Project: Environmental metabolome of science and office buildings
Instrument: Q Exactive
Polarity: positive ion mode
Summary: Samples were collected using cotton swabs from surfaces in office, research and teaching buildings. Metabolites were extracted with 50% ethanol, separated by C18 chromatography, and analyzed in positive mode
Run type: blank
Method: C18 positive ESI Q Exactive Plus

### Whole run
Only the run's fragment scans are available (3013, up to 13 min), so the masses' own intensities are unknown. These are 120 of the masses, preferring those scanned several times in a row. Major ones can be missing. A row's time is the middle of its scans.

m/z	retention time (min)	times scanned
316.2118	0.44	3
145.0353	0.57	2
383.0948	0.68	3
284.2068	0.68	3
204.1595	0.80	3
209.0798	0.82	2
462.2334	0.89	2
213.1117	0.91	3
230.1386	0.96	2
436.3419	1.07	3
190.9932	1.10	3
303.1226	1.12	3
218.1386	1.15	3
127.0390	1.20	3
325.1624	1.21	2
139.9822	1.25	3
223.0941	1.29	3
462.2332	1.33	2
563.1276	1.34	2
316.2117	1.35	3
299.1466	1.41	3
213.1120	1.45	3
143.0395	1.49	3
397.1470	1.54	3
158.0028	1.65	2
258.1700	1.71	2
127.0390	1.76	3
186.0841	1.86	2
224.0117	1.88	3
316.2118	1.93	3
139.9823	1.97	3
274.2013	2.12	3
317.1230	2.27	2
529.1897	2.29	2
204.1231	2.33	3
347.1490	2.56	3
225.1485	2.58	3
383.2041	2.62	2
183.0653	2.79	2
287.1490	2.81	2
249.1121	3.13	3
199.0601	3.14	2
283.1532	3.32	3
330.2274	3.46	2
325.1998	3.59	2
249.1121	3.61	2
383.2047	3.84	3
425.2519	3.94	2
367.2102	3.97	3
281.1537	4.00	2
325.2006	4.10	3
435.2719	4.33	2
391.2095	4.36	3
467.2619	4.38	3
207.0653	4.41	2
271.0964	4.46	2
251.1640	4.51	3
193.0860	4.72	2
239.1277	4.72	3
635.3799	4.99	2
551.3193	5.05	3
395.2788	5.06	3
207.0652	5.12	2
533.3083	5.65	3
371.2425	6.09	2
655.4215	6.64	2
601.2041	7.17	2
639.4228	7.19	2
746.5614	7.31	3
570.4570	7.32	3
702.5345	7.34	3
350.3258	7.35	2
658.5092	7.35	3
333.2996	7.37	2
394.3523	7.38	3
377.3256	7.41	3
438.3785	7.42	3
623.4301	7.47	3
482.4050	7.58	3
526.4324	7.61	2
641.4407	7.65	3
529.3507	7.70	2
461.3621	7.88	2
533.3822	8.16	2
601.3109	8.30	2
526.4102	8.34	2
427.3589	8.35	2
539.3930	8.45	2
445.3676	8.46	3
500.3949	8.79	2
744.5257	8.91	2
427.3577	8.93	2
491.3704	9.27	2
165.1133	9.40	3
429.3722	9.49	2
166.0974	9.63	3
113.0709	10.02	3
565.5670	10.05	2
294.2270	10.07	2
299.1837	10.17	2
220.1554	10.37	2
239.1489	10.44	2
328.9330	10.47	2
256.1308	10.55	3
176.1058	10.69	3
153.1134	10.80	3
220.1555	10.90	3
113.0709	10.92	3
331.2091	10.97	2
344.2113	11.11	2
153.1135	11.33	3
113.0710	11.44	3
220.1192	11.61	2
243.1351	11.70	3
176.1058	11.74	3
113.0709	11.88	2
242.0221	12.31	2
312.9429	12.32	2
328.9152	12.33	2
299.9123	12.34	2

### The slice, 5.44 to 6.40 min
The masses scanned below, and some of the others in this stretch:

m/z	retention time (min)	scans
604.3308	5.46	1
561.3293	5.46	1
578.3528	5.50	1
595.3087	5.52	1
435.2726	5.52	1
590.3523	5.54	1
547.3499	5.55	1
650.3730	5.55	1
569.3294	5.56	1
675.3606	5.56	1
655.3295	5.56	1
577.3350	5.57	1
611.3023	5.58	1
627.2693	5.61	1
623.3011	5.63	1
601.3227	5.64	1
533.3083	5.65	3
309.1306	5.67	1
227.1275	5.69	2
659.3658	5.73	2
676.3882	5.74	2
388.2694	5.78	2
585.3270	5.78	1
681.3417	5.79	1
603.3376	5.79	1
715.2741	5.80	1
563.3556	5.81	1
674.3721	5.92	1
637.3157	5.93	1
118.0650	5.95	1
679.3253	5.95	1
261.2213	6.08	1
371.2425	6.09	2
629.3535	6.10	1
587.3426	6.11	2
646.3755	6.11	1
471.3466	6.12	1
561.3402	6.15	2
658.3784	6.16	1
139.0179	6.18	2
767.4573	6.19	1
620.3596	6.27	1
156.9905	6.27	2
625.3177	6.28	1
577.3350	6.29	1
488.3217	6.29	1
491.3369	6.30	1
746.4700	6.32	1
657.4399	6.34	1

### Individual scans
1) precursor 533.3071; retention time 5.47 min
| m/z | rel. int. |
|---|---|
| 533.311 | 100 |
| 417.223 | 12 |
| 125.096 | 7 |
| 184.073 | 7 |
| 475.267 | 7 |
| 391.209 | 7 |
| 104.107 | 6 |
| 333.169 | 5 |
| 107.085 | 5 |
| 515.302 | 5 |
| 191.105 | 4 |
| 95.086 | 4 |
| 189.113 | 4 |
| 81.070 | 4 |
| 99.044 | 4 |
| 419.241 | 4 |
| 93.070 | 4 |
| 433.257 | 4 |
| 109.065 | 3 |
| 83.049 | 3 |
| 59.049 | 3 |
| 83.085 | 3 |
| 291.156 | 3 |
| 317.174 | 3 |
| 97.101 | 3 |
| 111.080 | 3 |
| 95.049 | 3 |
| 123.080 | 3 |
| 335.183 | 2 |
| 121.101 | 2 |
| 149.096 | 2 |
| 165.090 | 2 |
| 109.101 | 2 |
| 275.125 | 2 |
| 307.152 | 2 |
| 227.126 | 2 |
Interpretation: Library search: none. No confident formula. Fragments with one fitting formula: 149.096 C10H13O+, 123.080 C8H11O+, 111.080 C7H11O+, 109.101 C8H13+, 109.065 C7H9O+, 107.085 C8H11+, 104.107 C5H14NO+, 99.044 C5H7O2+, 97.101 C7H13+, 95.086 C7H11+, 95.049 C6H7O+, 93.070 C7H9+, 83.085 C6H11+, 83.049 C5H7O+, 81.070 C6H9+, 59.049 C3H7O+.

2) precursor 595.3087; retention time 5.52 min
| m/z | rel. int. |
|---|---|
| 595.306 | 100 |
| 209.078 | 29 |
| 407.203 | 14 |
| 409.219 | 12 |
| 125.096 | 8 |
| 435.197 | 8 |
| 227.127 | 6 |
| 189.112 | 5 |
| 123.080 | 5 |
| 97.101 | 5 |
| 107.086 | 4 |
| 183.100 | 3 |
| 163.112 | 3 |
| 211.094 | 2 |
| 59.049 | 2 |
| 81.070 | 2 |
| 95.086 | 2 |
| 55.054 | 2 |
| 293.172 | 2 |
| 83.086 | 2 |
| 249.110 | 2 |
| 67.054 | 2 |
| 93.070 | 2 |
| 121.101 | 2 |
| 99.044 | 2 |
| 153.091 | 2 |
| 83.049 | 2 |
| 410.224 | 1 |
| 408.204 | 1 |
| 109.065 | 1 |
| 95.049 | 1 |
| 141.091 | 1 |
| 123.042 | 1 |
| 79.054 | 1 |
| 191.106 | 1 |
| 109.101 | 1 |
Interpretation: Best ion formula, uncertain: C29H48NaO11+. Another ion of the same compound would help confirm this. Confidence 0.68.
Fragment ions: 595.306 C29H48NaO11+ precursor | 409.219 C20H34NaO7+ (loss of C9H14O4) | 407.203 C20H32NaO7+ (loss of C9H16O4) | 293.172 C15H26NaO4+ | 249.110 C12H18NaO4+ | 227.127 C12H19O4+ | 211.094 C9H16NaO4+ | 209.078 C9H14NaO4+ | 191.106 C12H15O2+ | 189.112 C9H17O4+ | 183.100 C8H16NaO3+ | 163.112 C11H15O+ | 153.091 C9H13O2+ | 141.091 C8H13O2+ | 123.080 C8H11O+ | 123.042 C5H8NaO2+ | 109.101 C8H13+ | 109.065 C7H9O+ | 107.086 C8H11+ | 99.044 C5H7O2+ | 97.101 C7H13+ | 95.086 C7H11+ | 95.049 C6H7O+ | 93.070 C7H9+ | 83.086 C6H11+ | 83.049 C5H7O+ | 81.070 C6H9+ | 79.054 C6H7+ | 67.054 C5H7+ | 59.049 C3H7O+ | 55.054 C4H7+

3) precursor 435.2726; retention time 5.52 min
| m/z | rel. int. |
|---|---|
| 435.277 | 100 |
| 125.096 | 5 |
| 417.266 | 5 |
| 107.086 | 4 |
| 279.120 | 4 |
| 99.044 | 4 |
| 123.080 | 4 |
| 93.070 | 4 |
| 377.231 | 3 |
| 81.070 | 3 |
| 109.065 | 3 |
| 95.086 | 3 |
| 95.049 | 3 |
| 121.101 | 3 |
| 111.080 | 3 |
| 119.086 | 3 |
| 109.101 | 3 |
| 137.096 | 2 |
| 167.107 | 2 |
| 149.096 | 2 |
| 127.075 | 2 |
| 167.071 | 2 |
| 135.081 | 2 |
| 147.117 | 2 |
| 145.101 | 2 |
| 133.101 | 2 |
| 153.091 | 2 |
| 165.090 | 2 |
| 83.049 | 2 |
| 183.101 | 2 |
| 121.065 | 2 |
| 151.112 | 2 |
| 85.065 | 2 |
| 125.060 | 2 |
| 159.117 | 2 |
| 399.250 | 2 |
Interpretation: Composition C25H39O6+; not identified further. This scan alone may not settle the call. Confidence 0.90.
Fragment ions: 435.277 C25H39O6+ precursor | 377.231 C22H33O5+ (loss of C3H6O) | 183.101 C10H15O3+ | 167.107 C10H15O2+ | 167.071 C9H11O3+ | 165.090 C10H13O2+ | 159.117 C12H15+ | 153.091 C9H13O2+ | 151.112 C10H15O+ | 149.096 C10H13O+ | 147.117 C11H15+ | 145.101 C11H13+ | 137.096 C9H13O+ | 135.081 C9H11O+ | 133.101 C10H13+ | 127.075 C7H11O2+ | 125.060 C7H9O2+ | 123.080 C8H11O+ | 121.065 C8H9O+ | 119.086 C9H11+ | 111.080 C7H11O+ | 109.101 C8H13+ | 109.065 C7H9O+ | 107.086 C8H11+ | 99.044 C5H7O2+ | 95.086 C7H11+ | 95.049 C6H7O+ | 93.070 C7H9+ | 85.065 C5H9O+ | 83.049 C5H7O+ | 81.070 C6H9+

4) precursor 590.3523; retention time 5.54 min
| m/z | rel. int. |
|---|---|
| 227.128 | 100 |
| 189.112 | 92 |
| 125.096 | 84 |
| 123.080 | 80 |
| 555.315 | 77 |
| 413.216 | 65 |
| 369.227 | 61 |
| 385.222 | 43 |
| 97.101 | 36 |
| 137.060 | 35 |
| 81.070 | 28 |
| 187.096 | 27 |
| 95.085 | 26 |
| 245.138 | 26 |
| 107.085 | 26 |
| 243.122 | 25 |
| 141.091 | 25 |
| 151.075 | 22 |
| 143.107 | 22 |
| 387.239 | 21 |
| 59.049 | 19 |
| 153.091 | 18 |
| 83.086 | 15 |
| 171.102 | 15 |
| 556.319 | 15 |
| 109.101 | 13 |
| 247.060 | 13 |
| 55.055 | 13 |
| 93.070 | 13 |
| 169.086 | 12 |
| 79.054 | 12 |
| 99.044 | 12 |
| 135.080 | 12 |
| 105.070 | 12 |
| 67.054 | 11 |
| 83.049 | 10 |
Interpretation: Best ion formula, uncertain: C29H52NO11+. Confidence 0.67.
Fragment ions: 555.315 C29H47O10+ (loss of H2O + NH3) | 413.216 C21H33O8+ (loss of C8H19NO3) | 387.239 C20H35O7+ | 385.222 C20H33O7+ | 369.227 C20H33O6+ | 247.060 C13H11O5+ | 245.138 C12H21O5+ | 243.122 C12H19O5+ | 227.128 C12H19O4+ | 189.112 C9H17O4+ | 187.096 C9H15O4+ | 171.102 C9H15O3+ | 169.086 C9H13O3+ | 153.091 C9H13O2+ | 151.075 C9H11O2+ | 143.107 C8H15O2+ | 141.091 C8H13O2+ | 137.060 C8H9O2+ | 135.080 C9H11O+ | 123.080 C8H11O+ | 109.101 C8H13+ | 107.085 C8H11+ | 105.070 C8H9+ | 99.044 C5H7O2+ | 97.101 C7H13+ | 95.085 C7H11+ | 93.070 C7H9+ | 83.086 C6H11+ | 83.049 C5H7O+ | 81.070 C6H9+ | 79.054 C6H7+ | 67.054 C5H7+ | 59.049 C3H7O+ | 55.055 C4H7+

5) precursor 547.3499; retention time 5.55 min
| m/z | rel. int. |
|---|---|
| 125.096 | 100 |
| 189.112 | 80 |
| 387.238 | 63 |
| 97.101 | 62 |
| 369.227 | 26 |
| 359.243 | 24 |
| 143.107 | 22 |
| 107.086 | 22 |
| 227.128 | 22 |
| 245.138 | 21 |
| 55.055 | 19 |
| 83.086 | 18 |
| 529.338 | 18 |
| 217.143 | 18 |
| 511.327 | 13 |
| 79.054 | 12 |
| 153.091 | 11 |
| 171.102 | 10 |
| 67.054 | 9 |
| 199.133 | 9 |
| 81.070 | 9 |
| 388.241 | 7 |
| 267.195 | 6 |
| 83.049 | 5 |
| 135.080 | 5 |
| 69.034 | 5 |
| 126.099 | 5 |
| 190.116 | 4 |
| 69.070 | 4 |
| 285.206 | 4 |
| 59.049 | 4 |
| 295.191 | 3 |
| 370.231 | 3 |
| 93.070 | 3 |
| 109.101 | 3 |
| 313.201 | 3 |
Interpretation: C28H51O10+; most likely C28H50O10 as [M+H]+. No structure assigned. Confidence 0.85.
Fragment ions: 529.338 C28H49O9+ (loss of H2O) | 511.327 C28H47O8+ (loss of 2 H2O) | 387.238 C20H35O7+ (loss of C8H16O3) | 369.227 C20H33O6+ (loss of C8H18O4) | 359.243 C19H35O6+ (loss of C9H16O4) | 267.195 C16H27O3+ | 245.138 C12H21O5+ | 227.128 C12H19O4+ | 217.143 C11H21O4+ | 199.133 C11H19O3+ | 189.112 C9H17O4+ | 171.102 C9H15O3+ | 153.091 C9H13O2+ | 143.107 C8H15O2+ | 135.080 C9H11O+ | 107.086 C8H11+ | 97.101 C7H13+ | 83.086 C6H11+ | 83.049 C5H7O+ | 81.070 C6H9+ | 79.054 C6H7+ | 69.034 C4H5O+ | 67.054 C5H7+ | 55.055 C4H7+

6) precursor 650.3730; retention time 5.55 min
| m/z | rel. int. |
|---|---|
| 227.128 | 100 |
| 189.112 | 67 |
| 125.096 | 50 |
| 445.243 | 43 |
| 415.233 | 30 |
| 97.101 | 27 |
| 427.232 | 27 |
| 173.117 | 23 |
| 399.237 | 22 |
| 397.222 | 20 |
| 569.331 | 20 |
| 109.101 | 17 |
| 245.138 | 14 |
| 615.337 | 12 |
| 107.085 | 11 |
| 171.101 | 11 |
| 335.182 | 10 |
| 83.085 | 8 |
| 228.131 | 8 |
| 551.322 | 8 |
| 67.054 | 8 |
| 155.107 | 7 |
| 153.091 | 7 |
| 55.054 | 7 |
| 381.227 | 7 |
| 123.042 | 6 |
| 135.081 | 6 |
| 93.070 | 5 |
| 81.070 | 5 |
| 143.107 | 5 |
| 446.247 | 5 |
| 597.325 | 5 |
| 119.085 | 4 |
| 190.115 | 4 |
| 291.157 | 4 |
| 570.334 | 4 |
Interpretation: Best ion formula, uncertain: C31H56NO13+.
Fragment ions: 615.337 C31H51O12+ (loss of H2O + NH3) | 597.325 C31H49O11+ (loss of 2 H2O + NH3) | 569.331 C30H49O10+ | 551.322 C30H47O9+ | 445.243 C22H37O9+ | 427.232 C22H35O8+ | 415.233 C21H35O8+ | 399.237 C21H35O7+ | 397.222 C21H33O7+ | 381.227 C21H33O6+ | 245.138 C12H21O5+ | 227.128 C12H19O4+ | 189.112 C9H17O4+ | 173.117 C9H17O3+ | 171.101 C9H15O3+ | 155.107 C9H15O2+ | 153.091 C9H13O2+ | 143.107 C8H15O2+ | 135.081 C9H11O+ | 119.085 C9H11+ | 109.101 C8H13+ | 107.085 C8H11+ | 97.101 C7H13+ | 93.070 C7H9+ | 83.085 C6H11+ | 81.070 C6H9+ | 67.054 C5H7+ | 55.054 C4H7+

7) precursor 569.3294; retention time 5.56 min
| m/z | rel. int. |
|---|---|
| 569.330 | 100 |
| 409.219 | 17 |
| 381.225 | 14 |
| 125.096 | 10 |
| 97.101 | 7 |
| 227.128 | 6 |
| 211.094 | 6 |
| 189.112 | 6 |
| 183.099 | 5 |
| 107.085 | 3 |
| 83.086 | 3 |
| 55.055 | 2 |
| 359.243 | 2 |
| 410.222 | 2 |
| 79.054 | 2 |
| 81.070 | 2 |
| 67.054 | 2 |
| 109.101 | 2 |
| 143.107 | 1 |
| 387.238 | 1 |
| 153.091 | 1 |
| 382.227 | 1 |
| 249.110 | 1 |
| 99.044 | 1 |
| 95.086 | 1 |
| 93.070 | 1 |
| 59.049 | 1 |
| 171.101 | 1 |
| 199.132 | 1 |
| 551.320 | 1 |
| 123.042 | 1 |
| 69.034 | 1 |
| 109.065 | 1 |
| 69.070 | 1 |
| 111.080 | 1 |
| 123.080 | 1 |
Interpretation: Best ion formula, uncertain: C28H50NaO10+.
Fragment ions: 569.330 C28H50NaO10+ precursor | 551.320 C28H48NaO9+ (loss of H2O) | 409.219 C20H34NaO7+ (loss of C8H16O3) | 387.238 C20H35O7+ (loss of C8H15NaO3) | 381.225 C19H34NaO6+ (loss of C9H16O4) | 359.243 C19H35O6+ | 249.110 C12H18NaO4+ | 227.128 C12H19O4+ | 211.094 C9H16NaO4+ | 199.132 C11H19O3+ | 189.112 C9H17O4+ | 183.099 C8H16NaO3+ | 171.101 C9H15O3+ | 153.091 C9H13O2+ | 143.107 C8H15O2+ | 123.080 C8H11O+ | 123.042 C5H8NaO2+ | 111.080 C7H11O+ | 109.101 C8H13+ | 109.065 C7H9O+ | 107.085 C8H11+ | 99.044 C5H7O2+ | 97.101 C7H13+ | 95.086 C7H11+ | 93.070 C7H9+ | 83.086 C6H11+ | 81.070 C6H9+ | 79.054 C6H7+ | 69.070 C5H9+ | 69.034 C4H5O+ | 67.054 C5H7+ | 59.049 C3H7O+ | 55.055 C4H7+

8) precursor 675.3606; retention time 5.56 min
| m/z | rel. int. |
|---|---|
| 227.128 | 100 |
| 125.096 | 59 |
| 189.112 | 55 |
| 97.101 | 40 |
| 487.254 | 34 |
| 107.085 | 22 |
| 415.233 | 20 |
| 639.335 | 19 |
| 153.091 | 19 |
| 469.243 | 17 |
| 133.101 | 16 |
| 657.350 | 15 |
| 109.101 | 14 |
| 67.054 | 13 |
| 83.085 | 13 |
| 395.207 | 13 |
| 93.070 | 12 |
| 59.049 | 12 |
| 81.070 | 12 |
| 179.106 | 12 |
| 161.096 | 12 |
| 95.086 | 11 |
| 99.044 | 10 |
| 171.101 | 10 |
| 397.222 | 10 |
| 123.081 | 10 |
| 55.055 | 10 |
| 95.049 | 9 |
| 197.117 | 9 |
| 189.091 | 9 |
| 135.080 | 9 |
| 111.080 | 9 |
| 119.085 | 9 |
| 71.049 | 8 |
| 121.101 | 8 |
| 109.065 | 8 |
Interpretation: Best ion formula, uncertain: C33H55O14+. This scan alone may not settle the call. Confidence 0.53.
Fragment ions: 657.350 C33H53O13+ (loss of H2O) | 487.254 C24H39O10+ (loss of C9H16O4) | 469.243 C24H37O9+ | 415.233 C21H35O8+ | 397.222 C21H33O7+ | 395.207 C21H31O7+ | 227.128 C12H19O4+ | 197.117 C11H17O3+ | 189.112 C9H17O4+ | 189.091 C12H13O2+ | 179.106 C11H15O2+ | 171.101 C9H15O3+ | 161.096 C11H13O+ | 153.091 C9H13O2+ | 135.080 C9H11O+ | 133.101 C10H13+ | 123.081 C8H11O+ | 119.085 C9H11+ | 111.080 C7H11O+ | 109.101 C8H13+ | 109.065 C7H9O+ | 107.085 C8H11+ | 99.044 C5H7O2+ | 97.101 C7H13+ | 95.086 C7H11+ | 95.049 C6H7O+ | 93.070 C7H9+ | 83.085 C6H11+ | 81.070 C6H9+ | 71.049 C4H7O+ | 67.054 C5H7+ | 59.049 C3H7O+ | 55.055 C4H7+

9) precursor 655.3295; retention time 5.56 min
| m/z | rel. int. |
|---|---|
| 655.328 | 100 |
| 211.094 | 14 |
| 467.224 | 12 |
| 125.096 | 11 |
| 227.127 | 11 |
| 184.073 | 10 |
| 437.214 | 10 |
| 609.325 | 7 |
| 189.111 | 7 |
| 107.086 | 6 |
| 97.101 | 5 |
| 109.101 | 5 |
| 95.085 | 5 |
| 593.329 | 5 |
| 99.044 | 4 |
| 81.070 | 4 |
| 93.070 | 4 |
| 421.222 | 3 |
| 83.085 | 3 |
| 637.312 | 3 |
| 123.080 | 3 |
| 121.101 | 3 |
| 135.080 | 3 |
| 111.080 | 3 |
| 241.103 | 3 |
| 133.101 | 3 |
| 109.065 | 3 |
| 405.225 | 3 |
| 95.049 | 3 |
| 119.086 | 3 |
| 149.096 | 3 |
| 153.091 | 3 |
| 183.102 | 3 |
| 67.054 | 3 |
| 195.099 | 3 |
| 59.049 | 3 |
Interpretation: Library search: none. Candidate ion formulas, none certain: C31H52NaO13+ 0.35. Mass differences fit CH2O2 to 609.325. Fragments with one fitting formula: 153.091 C9H13O2+, 149.096 C10H13O+, 135.080 C9H11O+, 133.101 C10H13+, 123.080 C8H11O+, 119.086 C9H11+, 111.080 C7H11O+, 109.101 C8H13+, 109.065 C7H9O+, 107.086 C8H11+, 99.044 C5H7O2+, 97.101 C7H13+, 95.085 C7H11+, 95.049 C6H7O+, 93.070 C7H9+, 83.085 C6H11+, 81.070 C6H9+, 67.054 C5H7+, 59.049 C3H7O+.

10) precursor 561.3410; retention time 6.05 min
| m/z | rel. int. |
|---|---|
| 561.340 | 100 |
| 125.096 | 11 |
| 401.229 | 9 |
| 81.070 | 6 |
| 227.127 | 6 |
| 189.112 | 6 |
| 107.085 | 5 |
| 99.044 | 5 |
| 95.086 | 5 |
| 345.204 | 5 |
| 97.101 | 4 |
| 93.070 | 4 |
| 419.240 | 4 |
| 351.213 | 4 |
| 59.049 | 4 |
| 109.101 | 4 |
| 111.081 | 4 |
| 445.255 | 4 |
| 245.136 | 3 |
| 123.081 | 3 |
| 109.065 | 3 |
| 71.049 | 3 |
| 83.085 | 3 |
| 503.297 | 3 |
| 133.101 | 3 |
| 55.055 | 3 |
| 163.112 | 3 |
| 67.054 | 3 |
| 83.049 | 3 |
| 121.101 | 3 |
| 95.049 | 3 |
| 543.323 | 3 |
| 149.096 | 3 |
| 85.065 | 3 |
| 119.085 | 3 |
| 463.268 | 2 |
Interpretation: Best ion formula, uncertain: C30H50NaO8+. Confidence 0.56.
Fragment ions: 561.340 C30H50NaO8+ precursor | 503.297 C27H44NaO7+ (loss of C3H6O) | 445.255 C24H38NaO6+ (loss of C6H12O2) | 419.240 C22H36NaO6+ (loss of C8H14O2) | 401.229 C22H34NaO5+ (loss of C8H16O3) | 345.204 C19H30NaO4+ | 245.136 C10H22NaO5+ | 227.127 C12H19O4+ | 189.112 C9H17O4+ | 163.112 C11H15O+ | 149.096 C10H13O+ | 133.101 C10H13+ | 123.081 C8H11O+ | 119.085 C9H11+ | 111.081 C7H11O+ | 109.101 C8H13+ | 109.065 C7H9O+ | 107.085 C8H11+ | 99.044 C5H7O2+ | 97.101 C7H13+ | 95.086 C7H11+ | 95.049 C6H7O+ | 93.070 C7H9+ | 85.065 C5H9O+ | 83.085 C6H11+ | 83.049 C5H7O+ | 81.070 C6H9+ | 71.049 C4H7O+ | 67.054 C5H7+ | 59.049 C3H7O+ | 55.055 C4H7+

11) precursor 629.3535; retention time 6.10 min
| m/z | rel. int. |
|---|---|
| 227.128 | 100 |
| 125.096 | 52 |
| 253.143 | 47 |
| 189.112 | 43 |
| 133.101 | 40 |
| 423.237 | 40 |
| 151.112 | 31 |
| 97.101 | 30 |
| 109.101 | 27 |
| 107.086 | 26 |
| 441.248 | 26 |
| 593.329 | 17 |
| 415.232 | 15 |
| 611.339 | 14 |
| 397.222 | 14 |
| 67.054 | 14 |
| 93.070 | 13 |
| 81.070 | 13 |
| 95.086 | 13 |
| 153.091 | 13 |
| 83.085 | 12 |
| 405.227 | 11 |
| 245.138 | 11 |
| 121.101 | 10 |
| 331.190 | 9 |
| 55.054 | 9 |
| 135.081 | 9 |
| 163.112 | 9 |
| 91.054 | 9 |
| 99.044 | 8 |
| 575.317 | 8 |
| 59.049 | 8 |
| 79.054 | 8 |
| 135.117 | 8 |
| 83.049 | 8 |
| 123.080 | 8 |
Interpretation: C32H53O12+; most likely C32H52O12 as [M+H]+. No structure assigned. Confidence 0.77.
Fragment ions: 441.248 C23H37O8+ (loss of C9H16O4) | 423.237 C23H35O7+ | 415.232 C21H35O8+ | 405.227 C23H33O6+ | 397.222 C21H33O7+ | 331.190 C20H27O4+ | 253.143 C14H21O4+ | 245.138 C12H21O5+ | 227.128 C12H19O4+ | 189.112 C9H17O4+ | 163.112 C11H15O+ | 153.091 C9H13O2+ | 151.112 C10H15O+ | 135.117 C10H15+ | 135.081 C9H11O+ | 133.101 C10H13+ | 123.080 C8H11O+ | 109.101 C8H13+ | 107.086 C8H11+ | 99.044 C5H7O2+ | 97.101 C7H13+ | 95.086 C7H11+ | 93.070 C7H9+ | 91.054 C7H7+ | 83.085 C6H11+ | 83.049 C5H7O+ | 81.070 C6H9+ | 79.054 C6H7+ | 67.054 C5H7+ | 59.049 C3H7O+ | 55.054 C4H7+

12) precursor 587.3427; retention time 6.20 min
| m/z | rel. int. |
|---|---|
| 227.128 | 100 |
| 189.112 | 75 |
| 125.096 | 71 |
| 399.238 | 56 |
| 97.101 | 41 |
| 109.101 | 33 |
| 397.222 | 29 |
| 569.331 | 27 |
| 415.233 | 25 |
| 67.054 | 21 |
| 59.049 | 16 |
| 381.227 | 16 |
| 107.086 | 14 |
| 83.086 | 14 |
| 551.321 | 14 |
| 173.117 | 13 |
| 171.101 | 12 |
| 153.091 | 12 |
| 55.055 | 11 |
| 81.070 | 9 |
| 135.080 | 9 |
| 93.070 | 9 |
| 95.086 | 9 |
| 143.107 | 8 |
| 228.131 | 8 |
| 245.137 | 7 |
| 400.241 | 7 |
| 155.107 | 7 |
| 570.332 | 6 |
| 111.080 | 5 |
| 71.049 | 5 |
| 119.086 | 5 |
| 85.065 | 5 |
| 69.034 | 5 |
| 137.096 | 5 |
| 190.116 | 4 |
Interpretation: Best ion formula, uncertain: C30H51O11+. Confidence 0.62.
Fragment ions: 569.331 C30H49O10+ (loss of H2O) | 551.321 C30H47O9+ (loss of 2 H2O) | 415.233 C21H35O8+ (loss of C9H16O3) | 399.238 C21H35O7+ (loss of C9H16O4) | 397.222 C21H33O7+ (loss of C9H18O4) | 381.227 C21H33O6+ | 227.128 C12H19O4+ | 189.112 C9H17O4+ | 173.117 C9H17O3+ | 171.101 C9H15O3+ | 155.107 C9H15O2+ | 153.091 C9H13O2+ | 143.107 C8H15O2+ | 137.096 C9H13O+ | 135.080 C9H11O+ | 119.086 C9H11+ | 111.080 C7H11O+ | 109.101 C8H13+ | 107.086 C8H11+ | 97.101 C7H13+ | 95.086 C7H11+ | 93.070 C7H9+ | 85.065 C5H9O+ | 83.086 C6H11+ | 81.070 C6H9+ | 71.049 C4H7O+ | 69.034 C4H5O+ | 67.054 C5H7+ | 59.049 C3H7O+ | 55.055 C4H7+

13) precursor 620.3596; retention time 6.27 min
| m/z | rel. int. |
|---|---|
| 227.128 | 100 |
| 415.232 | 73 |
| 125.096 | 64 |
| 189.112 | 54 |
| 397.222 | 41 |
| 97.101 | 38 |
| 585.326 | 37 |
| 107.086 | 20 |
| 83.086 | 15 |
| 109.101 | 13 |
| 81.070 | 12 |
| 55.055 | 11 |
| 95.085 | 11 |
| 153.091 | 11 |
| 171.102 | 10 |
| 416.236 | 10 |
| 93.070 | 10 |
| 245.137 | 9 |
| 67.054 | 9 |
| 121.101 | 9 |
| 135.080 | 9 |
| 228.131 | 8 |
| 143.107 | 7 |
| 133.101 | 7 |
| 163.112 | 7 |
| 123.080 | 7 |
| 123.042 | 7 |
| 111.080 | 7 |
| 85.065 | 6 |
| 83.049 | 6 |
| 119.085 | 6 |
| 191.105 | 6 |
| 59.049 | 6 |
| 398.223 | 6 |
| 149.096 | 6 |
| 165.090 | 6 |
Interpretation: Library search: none. No confident formula. Fragments with one fitting formula: 171.102 C9H15O3+, 163.112 C11H15O+, 153.091 C9H13O2+, 149.096 C10H13O+, 143.107 C8H15O2+, 135.080 C9H11O+, 133.101 C10H13+, 123.080 C8H11O+, 119.085 C9H11+, 111.080 C7H11O+, 109.101 C8H13+, 107.086 C8H11+, 97.101 C7H13+, 95.085 C7H11+, 93.070 C7H9+, 85.065 C5H9O+, 83.086 C6H11+, 83.049 C5H7O+, 81.070 C6H9+, 67.054 C5H7+, 59.049 C3H7O+, 55.055 C4H7+.

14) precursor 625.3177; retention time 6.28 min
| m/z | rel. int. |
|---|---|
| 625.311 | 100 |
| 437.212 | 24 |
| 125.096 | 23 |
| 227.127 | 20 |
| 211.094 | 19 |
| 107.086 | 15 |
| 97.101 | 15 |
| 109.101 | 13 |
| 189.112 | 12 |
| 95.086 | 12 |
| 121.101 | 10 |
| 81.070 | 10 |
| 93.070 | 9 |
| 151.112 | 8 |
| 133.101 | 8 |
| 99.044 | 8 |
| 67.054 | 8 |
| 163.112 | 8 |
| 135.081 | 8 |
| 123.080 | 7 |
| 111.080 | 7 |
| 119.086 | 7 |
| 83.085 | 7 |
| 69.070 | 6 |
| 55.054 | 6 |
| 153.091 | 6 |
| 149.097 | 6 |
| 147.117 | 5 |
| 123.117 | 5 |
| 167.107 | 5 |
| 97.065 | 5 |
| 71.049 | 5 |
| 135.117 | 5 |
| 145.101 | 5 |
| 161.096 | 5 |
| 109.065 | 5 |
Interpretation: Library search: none. Candidate ion formulas, none certain: C27H49N2O14+ 0.39. Fragments with one fitting formula: 163.112 C11H15O+, 151.112 C10H15O+, 149.097 C10H13O+, 147.117 C11H15+, 145.101 C11H13+, 135.117 C10H15+, 135.081 C9H11O+, 133.101 C10H13+, 123.117 C9H15+, 123.080 C8H11O+, 119.086 C9H11+, 111.080 C7H11O+, 109.101 C8H13+, 109.065 C7H9O+, 107.086 C8H11+, 99.044 C5H7O2+, 97.101 C7H13+, 97.065 C6H9O+, 95.086 C7H11+, 93.070 C7H9+, 83.085 C6H11+, 81.070 C6H9+, 71.049 C4H7O+, 69.070 C5H9+, 67.054 C5H7+, 55.054 C4H7+.

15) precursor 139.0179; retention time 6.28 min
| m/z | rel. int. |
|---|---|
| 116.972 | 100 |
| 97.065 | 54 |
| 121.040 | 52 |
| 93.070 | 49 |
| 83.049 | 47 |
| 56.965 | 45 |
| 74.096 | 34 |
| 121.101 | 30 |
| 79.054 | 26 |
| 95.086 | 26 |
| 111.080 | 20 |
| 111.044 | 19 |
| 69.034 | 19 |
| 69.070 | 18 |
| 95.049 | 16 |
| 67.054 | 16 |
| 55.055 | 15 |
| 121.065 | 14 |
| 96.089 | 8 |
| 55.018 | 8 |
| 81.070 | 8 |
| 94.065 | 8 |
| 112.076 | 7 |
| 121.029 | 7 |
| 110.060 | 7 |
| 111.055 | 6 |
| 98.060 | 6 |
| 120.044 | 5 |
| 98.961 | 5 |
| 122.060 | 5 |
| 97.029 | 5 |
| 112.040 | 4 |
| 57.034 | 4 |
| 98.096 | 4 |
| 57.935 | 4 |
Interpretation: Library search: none. No confident formula. Fragments with one fitting formula: 55.055 C4H7+.

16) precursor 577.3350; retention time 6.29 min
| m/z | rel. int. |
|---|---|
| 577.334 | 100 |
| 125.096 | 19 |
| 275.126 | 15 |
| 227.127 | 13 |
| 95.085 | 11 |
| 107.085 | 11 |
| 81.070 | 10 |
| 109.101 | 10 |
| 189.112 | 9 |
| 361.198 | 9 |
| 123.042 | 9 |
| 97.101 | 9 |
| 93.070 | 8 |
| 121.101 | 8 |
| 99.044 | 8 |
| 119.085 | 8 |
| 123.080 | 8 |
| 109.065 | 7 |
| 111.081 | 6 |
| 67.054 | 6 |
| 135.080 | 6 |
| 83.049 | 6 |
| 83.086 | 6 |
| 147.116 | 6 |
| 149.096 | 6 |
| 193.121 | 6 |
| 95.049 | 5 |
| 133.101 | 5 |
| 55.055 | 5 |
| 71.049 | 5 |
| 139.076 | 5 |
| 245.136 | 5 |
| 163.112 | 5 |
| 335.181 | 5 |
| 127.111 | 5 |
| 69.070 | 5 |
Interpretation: C30H50NaO9+; most likely C30H50O9 as [M+Na]+. No structure assigned. This scan alone may not settle the call. Confidence 0.71.
Fragment ions: 577.334 C30H50NaO9+ precursor | 361.198 C19H30NaO5+ | 275.126 C14H20NaO4+ | 245.136 C10H22NaO5+ | 227.127 C12H19O4+ | 189.112 C9H17O4+ | 163.112 C11H15O+ | 149.096 C10H13O+ | 147.116 C11H15+ | 139.076 C8H11O2+ | 135.080 C9H11O+ | 133.101 C10H13+ | 127.111 C8H15O+ | 123.080 C8H11O+ | 123.042 C5H8NaO2+ | 119.085 C9H11+ | 111.081 C7H11O+ | 109.101 C8H13+ | 109.065 C7H9O+ | 107.085 C8H11+ | 99.044 C5H7O2+ | 97.101 C7H13+ | 95.085 C7H11+ | 95.049 C6H7O+ | 93.070 C7H9+ | 83.086 C6H11+ | 83.049 C5H7O+ | 81.070 C6H9+ | 71.049 C4H7O+ | 69.070 C5H9+ | 67.054 C5H7+ | 55.055 C4H7+

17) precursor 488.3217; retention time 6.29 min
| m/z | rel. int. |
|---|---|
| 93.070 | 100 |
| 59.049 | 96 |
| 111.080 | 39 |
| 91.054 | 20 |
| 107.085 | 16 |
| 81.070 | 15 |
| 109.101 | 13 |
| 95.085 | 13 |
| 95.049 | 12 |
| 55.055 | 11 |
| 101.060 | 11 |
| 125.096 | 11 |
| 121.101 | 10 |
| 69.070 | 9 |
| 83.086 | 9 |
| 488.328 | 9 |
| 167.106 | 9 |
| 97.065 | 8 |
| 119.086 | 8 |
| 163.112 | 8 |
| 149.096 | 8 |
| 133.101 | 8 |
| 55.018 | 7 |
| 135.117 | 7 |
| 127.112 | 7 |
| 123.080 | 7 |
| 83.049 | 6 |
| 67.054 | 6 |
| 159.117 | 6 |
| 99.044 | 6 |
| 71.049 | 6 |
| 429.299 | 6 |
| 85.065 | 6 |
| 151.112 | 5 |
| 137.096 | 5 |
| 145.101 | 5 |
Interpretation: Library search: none. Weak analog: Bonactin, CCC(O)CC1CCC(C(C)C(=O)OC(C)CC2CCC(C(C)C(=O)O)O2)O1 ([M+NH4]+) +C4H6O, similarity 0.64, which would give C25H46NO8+. Candidate ion formulas, none certain: C25H46NO8+ 0.86. Under C25H46NO8+: assigned ions: 167.106 C10H15O2+, 163.112 C11H15O+, 159.117 C12H15+, 151.112 C10H15O+, 149.096 C10H13O+, 145.101 C11H13+, 137.096 C9H13O+, 135.117 C10H15+, 133.101 C10H13+, 127.112 C8H15O+, 123.080 C8H11O+, 119.086 C9H11+, 111.080 C7H11O+, 109.101 C8H13+, 107.085 C8H11+, 101.060 C5H9O2+, 99.044 C5H7O2+, 97.065 C6H9O+, 95.085 C7H11+, 95.049 C6H7O+, 93.070 C7H9+, 91.054 C7H7+, 85.065 C5H9O+, 83.086 C6H11+, 83.049 C5H7O+, 81.070 C6H9+, 71.049 C4H7O+, 69.070 C5H9+, 67.054 C5H7+, 59.049 C3H7O+, 55.055 C4H7+, 55.018 C3H3O+.

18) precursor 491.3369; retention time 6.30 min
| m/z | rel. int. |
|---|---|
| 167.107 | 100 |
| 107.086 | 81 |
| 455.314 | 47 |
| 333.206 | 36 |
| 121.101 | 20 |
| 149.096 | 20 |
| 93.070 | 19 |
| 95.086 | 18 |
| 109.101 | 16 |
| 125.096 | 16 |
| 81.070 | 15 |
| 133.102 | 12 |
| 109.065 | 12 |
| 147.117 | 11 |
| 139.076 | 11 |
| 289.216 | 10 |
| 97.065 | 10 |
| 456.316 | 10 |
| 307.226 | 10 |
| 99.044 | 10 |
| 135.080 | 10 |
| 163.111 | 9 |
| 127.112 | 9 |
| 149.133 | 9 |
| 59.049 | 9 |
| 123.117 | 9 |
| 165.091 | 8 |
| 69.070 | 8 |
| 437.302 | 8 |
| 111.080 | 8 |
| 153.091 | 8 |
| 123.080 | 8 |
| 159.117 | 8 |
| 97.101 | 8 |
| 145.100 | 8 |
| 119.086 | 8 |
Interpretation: Best ion formula, uncertain: C29H47O6+. Confidence 0.81.
Fragment ions: 333.206 C20H29O4+ (loss of C9H18O2) | 307.226 C19H31O3+ (loss of C10H16O3) | 289.216 C19H29O2+ | 167.107 C10H15O2+ | 165.091 C10H13O2+ | 163.111 C11H15O+ | 159.117 C12H15+ | 153.091 C9H13O2+ | 149.133 C11H17+ | 149.096 C10H13O+ | 147.117 C11H15+ | 145.100 C11H13+ | 139.076 C8H11O2+ | 135.080 C9H11O+ | 133.102 C10H13+ | 127.112 C8H15O+ | 123.117 C9H15+ | 123.080 C8H11O+ | 119.086 C9H11+ | 111.080 C7H11O+ | 109.101 C8H13+ | 109.065 C7H9O+ | 107.086 C8H11+ | 99.044 C5H7O2+ | 97.101 C7H13+ | 97.065 C6H9O+ | 95.086 C7H11+ | 93.070 C7H9+ | 81.070 C6H9+ | 69.070 C5H9+ | 59.049 C3H7O+

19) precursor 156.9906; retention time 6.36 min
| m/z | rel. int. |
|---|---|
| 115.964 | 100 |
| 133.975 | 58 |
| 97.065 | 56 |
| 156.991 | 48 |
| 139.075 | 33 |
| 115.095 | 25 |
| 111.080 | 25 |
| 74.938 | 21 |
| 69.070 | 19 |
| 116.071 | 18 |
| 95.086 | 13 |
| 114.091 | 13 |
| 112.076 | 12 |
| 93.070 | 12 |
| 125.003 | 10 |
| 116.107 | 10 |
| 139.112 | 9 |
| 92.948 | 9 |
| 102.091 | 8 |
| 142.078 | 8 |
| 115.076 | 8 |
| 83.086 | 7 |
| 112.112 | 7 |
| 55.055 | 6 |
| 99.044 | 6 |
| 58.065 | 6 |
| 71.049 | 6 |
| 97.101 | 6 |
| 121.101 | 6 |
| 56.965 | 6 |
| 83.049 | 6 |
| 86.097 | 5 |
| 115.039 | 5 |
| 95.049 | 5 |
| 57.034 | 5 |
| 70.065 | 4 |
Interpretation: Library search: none. No confident formula.

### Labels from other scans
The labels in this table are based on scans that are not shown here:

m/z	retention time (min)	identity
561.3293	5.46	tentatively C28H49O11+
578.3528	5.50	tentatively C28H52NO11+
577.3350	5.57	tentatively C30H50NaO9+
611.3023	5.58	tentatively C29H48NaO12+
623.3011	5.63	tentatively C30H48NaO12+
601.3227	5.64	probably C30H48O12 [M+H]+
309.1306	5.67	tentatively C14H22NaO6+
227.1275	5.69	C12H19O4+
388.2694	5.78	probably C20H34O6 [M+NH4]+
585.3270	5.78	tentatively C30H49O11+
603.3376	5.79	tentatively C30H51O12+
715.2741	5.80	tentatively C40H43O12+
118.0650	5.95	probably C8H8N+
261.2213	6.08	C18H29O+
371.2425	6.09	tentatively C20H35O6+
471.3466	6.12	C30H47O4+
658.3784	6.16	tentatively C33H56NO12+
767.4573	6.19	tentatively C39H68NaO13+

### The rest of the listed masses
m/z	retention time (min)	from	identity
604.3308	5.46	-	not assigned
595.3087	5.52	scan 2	tentatively C29H48NaO11+
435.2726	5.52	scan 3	probably C25H39O6+
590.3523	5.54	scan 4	tentatively C29H52NO11+
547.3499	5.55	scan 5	probably C28H50O10 [M+H]+
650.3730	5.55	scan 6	tentatively C31H56NO13+
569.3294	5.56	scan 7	tentatively C28H50NaO10+
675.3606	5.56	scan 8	tentatively C33H55O14+
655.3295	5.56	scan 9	not assigned
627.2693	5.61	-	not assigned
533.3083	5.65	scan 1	not assigned
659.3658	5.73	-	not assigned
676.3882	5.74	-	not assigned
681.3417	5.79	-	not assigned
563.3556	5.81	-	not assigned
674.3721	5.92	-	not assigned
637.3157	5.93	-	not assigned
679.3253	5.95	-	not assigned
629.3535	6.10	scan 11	probably C32H52O12 [M+H]+
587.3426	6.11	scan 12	tentatively C30H51O11+
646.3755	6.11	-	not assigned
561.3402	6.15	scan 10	tentatively C30H50NaO8+
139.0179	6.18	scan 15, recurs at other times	not assigned (perhaps background, or a peak's tail)
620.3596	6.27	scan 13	not assigned
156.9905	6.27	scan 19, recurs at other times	not assigned (perhaps background, or a peak's tail)
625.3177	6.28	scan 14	not assigned
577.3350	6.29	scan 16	probably C30H50O9 [M+Na]+
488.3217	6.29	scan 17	not assigned
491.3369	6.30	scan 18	tentatively C29H47O6+
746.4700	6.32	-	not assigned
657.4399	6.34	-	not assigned